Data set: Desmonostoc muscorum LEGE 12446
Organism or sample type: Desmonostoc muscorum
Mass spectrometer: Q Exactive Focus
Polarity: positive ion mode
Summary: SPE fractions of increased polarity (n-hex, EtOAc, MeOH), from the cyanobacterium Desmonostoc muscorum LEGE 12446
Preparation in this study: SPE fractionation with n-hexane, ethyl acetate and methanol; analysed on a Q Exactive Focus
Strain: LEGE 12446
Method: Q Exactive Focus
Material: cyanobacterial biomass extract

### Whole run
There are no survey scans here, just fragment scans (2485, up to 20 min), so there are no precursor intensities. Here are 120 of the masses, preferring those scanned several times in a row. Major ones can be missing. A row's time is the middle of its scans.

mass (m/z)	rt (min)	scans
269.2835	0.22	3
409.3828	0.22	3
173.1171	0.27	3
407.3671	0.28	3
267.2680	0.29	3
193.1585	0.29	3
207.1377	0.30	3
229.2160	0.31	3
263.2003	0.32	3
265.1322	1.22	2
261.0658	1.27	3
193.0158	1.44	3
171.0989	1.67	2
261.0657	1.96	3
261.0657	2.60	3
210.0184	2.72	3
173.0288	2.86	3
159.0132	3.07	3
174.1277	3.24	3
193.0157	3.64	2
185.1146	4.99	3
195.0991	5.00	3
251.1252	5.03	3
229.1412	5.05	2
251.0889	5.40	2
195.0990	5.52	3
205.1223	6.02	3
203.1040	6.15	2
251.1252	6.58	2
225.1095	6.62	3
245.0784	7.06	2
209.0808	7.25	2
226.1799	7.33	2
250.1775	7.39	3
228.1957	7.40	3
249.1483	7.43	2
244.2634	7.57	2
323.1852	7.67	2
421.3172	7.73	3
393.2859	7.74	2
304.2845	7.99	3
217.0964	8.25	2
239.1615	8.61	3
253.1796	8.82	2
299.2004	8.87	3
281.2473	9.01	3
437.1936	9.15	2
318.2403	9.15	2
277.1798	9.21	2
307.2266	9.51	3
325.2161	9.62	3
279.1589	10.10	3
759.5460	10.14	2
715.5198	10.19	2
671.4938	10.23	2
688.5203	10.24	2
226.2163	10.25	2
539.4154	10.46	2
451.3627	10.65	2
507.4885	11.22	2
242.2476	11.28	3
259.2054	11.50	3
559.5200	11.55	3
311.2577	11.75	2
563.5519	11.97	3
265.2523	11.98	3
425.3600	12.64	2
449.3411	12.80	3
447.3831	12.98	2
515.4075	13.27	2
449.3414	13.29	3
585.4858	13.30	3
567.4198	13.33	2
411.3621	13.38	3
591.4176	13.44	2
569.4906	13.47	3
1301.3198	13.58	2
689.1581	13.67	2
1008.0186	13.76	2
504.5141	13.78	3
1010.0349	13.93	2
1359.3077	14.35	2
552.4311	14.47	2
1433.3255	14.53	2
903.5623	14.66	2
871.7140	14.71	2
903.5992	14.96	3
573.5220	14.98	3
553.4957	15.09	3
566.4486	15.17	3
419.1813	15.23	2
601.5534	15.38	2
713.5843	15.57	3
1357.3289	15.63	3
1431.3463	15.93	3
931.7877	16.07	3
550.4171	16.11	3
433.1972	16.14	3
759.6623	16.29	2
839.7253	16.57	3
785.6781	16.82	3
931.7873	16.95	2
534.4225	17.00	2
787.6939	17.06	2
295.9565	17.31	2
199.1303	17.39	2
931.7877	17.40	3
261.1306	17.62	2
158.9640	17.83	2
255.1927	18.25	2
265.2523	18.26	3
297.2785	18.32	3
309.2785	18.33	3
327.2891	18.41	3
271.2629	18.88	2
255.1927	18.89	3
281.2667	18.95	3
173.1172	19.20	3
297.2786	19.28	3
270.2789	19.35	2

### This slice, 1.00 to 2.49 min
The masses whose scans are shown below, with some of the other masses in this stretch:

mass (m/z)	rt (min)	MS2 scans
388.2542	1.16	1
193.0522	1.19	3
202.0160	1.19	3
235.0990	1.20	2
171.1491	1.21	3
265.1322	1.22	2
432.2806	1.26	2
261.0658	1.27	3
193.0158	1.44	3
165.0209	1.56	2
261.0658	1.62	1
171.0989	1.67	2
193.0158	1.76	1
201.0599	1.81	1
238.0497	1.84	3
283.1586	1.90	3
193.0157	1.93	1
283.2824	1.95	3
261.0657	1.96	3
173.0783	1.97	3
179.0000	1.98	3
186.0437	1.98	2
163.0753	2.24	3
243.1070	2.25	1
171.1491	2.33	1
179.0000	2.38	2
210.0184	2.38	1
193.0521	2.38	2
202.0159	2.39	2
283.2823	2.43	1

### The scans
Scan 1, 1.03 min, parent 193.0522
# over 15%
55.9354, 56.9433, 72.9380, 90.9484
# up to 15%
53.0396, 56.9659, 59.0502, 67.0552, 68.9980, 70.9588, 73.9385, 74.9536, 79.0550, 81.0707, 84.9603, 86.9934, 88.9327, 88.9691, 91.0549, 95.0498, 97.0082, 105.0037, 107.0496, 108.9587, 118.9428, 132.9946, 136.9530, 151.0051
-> Probably not a sample metabolite as such: iron adduct ion, FeC6H17O3+. (p = 0.95)

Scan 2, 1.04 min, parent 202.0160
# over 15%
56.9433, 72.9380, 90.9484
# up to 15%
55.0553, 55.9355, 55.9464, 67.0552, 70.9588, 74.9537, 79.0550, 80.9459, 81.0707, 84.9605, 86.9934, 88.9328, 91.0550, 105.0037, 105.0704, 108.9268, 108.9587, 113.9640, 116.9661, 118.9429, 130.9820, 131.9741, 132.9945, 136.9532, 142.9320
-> Likely inorganic or metal-containing ion. (p = 0.80)

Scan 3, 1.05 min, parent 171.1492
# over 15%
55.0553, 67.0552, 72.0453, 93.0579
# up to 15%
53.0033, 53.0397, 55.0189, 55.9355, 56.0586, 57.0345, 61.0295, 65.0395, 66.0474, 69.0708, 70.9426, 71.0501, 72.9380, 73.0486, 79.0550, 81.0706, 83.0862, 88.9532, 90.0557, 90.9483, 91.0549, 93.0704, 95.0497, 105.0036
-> Likely formula C9H18N2O ([M+H]+, ion C9H19N2O+). (p = 0.82).
Assigned peaks:
- 53.0033 C3HO+
- 53.0397 C4H5+
- 55.0189 C3H3O+
- 55.0553 C4H7+
- 65.0395 C5H5+
- 67.0552 C5H7+
- 69.0708 C5H9+
- 72.0453 C3H6NO+
- 79.0550 C6H7+
- 81.0706 C6H9+
- 83.0862 C6H11+
- 91.0549 C7H7+
- 93.0579 C6H7N+•

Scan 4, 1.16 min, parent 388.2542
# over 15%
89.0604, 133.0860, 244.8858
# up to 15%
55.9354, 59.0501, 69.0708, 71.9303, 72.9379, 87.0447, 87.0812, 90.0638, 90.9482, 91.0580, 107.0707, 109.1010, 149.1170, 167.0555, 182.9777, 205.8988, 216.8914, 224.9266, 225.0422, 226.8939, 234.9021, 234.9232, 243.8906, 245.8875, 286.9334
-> [M+NH4]+ of C16H34O9, probably Octaethylene glycol, OCCOCCOCCOCCOCCOCCOCCOCCO. (p = 0.82). Class: Organooxygen compounds.
Candidates for C16H34O9 [M+NH4]+, with the chance of each:
- 82% Octaethylene glycol, OCCOCCOCCOCCOCCOCCOCCOCCO
- 18% none of these
Assigned peaks:
- 69.0708 C5H9+
- 87.0447 C4H7O2+
- 87.0812 C5H11O+
- 89.0604 C4H9O2+ (piece *CCOCCO)
- 107.0707 C4H11O3+ (piece *OCCOCCO)
- 133.0860 C6H13O3+ (piece *CCOCCOCCO)

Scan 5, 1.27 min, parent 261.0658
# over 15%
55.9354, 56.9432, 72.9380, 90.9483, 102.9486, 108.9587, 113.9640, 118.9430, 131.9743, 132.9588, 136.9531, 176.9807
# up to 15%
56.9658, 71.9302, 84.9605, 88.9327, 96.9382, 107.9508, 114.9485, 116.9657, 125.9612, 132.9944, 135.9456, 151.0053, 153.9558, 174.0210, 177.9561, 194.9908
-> Likely inorganic or metal-containing ion. (p = 0.80)

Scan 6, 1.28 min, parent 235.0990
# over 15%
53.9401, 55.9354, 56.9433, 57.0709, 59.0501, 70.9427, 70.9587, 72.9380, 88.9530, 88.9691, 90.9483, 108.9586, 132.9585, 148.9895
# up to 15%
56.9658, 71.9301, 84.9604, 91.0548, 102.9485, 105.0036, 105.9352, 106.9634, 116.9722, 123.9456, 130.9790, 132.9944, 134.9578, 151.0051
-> Probably not a sample metabolite as such: iron adduct ion, FeC9H23O3+. (p = 0.78)

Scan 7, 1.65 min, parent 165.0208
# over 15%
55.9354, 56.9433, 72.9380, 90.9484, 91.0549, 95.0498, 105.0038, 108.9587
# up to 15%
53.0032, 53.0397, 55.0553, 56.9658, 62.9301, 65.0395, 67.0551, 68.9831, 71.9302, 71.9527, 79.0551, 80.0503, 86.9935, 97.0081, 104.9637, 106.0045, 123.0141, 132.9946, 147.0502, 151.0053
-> Probably not a sample metabolite as such: iron adduct ion, FeC4H13O3+. (p = 0.97)

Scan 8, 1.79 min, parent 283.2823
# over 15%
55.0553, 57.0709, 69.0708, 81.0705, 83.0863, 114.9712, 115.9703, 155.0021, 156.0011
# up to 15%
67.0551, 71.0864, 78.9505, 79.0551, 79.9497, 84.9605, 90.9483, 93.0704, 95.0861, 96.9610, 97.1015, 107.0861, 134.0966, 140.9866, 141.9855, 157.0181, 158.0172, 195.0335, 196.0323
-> By mass alone: 83.0863 C6H11+, 81.0705 C6H9+, 79.0551 C6H7+, 71.0864 C5H11+, 69.0708 C5H9+, 67.0551 C5H7+.

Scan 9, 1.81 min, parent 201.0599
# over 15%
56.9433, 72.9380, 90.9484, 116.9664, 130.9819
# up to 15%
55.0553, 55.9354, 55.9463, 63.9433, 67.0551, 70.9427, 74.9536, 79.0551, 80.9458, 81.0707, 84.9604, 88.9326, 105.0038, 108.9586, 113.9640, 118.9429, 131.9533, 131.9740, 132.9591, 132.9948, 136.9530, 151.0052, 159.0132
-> By mass alone: 81.0707 C6H9+, 67.0551 C5H7+.

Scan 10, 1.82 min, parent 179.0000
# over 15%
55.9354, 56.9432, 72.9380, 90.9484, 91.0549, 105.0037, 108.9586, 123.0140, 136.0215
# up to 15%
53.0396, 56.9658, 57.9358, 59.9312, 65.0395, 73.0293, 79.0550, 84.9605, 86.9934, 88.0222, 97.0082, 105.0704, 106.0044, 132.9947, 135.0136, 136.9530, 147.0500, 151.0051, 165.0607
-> Probably not a sample metabolite as such: iron adduct ion, FeC4H11O4+. (p = 0.96)

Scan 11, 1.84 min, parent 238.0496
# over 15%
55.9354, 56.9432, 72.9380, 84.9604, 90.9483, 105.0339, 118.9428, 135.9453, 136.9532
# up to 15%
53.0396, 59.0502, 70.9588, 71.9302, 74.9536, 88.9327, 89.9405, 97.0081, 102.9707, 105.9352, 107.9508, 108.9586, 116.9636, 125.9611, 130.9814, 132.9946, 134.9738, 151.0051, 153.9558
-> Likely inorganic or metal-containing ion. (p = 0.80)

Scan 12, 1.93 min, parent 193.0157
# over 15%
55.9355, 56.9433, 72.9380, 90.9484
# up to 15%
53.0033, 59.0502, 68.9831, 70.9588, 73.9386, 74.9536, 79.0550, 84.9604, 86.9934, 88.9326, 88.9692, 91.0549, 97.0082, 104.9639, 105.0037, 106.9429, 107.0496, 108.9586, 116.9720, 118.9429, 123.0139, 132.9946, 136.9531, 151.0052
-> Likely inorganic or metal-containing ion. (p = 0.80)

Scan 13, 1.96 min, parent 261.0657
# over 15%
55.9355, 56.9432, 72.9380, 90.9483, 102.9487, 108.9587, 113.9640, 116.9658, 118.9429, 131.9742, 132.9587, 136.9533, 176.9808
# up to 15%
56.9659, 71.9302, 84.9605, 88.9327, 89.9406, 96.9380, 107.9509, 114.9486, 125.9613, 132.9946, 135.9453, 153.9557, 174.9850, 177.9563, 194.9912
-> Likely inorganic or metal-containing ion. (p = 0.80)

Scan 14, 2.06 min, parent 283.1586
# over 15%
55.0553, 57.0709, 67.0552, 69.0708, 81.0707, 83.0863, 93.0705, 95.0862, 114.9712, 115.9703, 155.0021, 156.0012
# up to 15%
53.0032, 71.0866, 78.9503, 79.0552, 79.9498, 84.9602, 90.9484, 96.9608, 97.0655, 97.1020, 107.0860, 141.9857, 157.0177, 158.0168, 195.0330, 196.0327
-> By mass alone: 107.0860 C8H11+, 97.1020 C7H13+, 97.0655 C6H9O+, 95.0862 C7H11+, 93.0705 C7H9+, 83.0863 C6H11+, 81.0707 C6H9+, 79.0552 C6H7+, 69.0708 C5H9+, 67.0552 C5H7+.

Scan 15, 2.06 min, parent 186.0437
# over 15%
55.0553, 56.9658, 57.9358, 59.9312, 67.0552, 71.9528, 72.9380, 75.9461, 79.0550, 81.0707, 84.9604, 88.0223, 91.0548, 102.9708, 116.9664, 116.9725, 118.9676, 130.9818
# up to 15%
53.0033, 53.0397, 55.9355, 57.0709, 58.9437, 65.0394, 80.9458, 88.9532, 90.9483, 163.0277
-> By mass alone: 81.0707 C6H9+, 79.0550 C6H7+, 67.0552 C5H7+, 65.0394 C5H5+.

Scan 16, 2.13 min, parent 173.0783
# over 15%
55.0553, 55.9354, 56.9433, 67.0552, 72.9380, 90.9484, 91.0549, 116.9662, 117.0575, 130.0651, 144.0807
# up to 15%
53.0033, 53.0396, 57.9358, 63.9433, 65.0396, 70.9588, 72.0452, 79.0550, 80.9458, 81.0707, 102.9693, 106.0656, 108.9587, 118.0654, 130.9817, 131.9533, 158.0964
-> Likely formula C6H14O4 ([M+Na]+, ion C6H14NaO4+). Some main peaks are unassigned, so the spectrum may be mixed.

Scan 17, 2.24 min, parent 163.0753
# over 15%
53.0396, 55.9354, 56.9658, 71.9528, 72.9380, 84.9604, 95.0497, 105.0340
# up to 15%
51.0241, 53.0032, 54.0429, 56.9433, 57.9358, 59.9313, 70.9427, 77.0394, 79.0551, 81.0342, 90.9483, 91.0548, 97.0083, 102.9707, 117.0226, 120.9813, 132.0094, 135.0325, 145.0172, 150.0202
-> Likely formula C10H10O2 ([M+H]+, ion C10H11O2+). Some main peaks are unassigned, so the spectrum may be mixed.

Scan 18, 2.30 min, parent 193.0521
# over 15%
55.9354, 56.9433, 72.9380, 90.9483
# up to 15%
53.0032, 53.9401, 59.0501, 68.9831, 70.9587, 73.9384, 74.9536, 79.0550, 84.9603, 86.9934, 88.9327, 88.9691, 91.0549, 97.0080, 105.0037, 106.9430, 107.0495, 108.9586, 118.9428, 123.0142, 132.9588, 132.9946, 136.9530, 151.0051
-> Probably not a sample metabolite as such: iron adduct ion, FeC6H17O3+. (p = 0.95)

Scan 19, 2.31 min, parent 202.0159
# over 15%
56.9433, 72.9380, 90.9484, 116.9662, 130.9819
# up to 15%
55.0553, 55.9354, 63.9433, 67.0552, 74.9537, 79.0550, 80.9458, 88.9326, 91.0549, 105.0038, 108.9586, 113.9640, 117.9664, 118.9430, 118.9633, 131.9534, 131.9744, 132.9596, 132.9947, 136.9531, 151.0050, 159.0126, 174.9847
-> Likely inorganic or metal-containing ion. (p = 0.80)

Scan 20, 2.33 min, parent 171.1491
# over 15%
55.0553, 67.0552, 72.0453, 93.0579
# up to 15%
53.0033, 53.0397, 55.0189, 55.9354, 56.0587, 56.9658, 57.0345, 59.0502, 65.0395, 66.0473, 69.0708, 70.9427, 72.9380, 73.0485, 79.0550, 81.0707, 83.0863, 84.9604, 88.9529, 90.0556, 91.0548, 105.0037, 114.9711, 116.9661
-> Likely formula C9H18N2O ([M+H]+, ion C9H19N2O+). (p = 0.82).
Assigned peaks:
- 53.0033 C3HO+
- 53.0397 C4H5+
- 55.0189 C3H3O+
- 55.0553 C4H7+
- 65.0395 C5H5+
- 67.0552 C5H7+
- 69.0708 C5H9+
- 72.0453 C3H6NO+
- 79.0550 C6H7+
- 81.0707 C6H9+
- 83.0863 C6H11+
- 91.0548 C7H7+
- 93.0579 C6H7N+•

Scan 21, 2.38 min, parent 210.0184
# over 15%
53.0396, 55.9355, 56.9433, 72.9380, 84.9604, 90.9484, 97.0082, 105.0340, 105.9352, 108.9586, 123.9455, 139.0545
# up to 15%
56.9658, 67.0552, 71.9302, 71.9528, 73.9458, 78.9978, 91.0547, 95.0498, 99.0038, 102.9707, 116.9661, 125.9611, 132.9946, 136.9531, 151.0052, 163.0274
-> Likely inorganic or metal-containing ion. (p = 0.80)

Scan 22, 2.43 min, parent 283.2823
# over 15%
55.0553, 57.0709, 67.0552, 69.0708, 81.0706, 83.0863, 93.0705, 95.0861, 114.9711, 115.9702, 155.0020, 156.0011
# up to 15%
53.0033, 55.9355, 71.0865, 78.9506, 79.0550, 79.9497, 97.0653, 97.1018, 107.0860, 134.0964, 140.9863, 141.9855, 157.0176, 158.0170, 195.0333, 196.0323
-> By mass alone: 83.0863 C6H11+, 81.0706 C6H9+, 79.0550 C6H7+, 71.0865 C5H11+, 69.0708 C5H9+, 67.0552 C5H7+.

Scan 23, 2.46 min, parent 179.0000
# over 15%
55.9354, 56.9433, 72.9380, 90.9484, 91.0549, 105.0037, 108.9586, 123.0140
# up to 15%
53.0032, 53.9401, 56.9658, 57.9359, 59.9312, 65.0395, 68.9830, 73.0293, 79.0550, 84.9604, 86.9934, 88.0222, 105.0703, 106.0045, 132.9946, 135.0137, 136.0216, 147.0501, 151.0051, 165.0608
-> Probably not a sample metabolite as such: iron adduct ion, FeC4H11O4+. (p = 0.96)

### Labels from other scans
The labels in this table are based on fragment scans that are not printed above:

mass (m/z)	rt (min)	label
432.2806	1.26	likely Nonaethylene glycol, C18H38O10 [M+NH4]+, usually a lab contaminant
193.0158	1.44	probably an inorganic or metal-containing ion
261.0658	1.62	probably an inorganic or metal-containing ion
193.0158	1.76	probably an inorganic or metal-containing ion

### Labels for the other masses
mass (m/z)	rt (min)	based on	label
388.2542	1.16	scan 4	likely Octaethylene glycol, C16H34O9 [M+NH4]+, usually a lab contaminant
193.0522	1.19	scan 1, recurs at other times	probably an iron adduct ion (perhaps background, or a peak's tail)
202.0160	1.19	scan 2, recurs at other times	probably an inorganic or metal-containing ion (perhaps background, or a peak's tail)
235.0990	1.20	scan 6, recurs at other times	probably an iron adduct ion (perhaps background, or a peak's tail)
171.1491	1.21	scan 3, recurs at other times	probably C9H18N2O [M+H]+ (perhaps background, or a peak's tail)
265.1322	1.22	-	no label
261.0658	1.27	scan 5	probably an inorganic or metal-containing ion
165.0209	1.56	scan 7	probably an iron adduct ion
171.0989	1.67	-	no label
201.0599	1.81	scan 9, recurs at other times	no label (perhaps background, or a peak's tail)
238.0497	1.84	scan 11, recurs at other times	probably an inorganic or metal-containing ion (perhaps background, or a peak's tail)
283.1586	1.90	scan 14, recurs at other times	no label (perhaps background, or a peak's tail)
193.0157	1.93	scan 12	probably an inorganic or metal-containing ion
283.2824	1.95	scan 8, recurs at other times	no label (perhaps background, or a peak's tail)
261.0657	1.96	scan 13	probably an inorganic or metal-containing ion
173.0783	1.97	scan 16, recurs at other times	probably C6H14O4 [M+Na]+ (the spectrum may be mixed) (perhaps background, or a peak's tail)
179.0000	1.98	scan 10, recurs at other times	probably an iron adduct ion (perhaps background, or a peak's tail)
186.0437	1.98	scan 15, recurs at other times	no label (perhaps background, or a peak's tail)
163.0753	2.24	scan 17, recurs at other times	probably C10H10O2 [M+H]+ (the spectrum may be mixed) (perhaps background, or a peak's tail)
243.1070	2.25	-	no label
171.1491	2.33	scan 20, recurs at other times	probably C9H18N2O [M+H]+ (perhaps background, or a peak's tail)
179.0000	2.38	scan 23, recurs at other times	probably an iron adduct ion (perhaps background, or a peak's tail)
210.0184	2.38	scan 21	probably an inorganic or metal-containing ion
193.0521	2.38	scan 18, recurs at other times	probably an iron adduct ion (perhaps background, or a peak's tail)
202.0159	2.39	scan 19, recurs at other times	probably an inorganic or metal-containing ion (perhaps background, or a peak's tail)
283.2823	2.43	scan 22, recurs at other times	no label (perhaps background, or a peak's tail)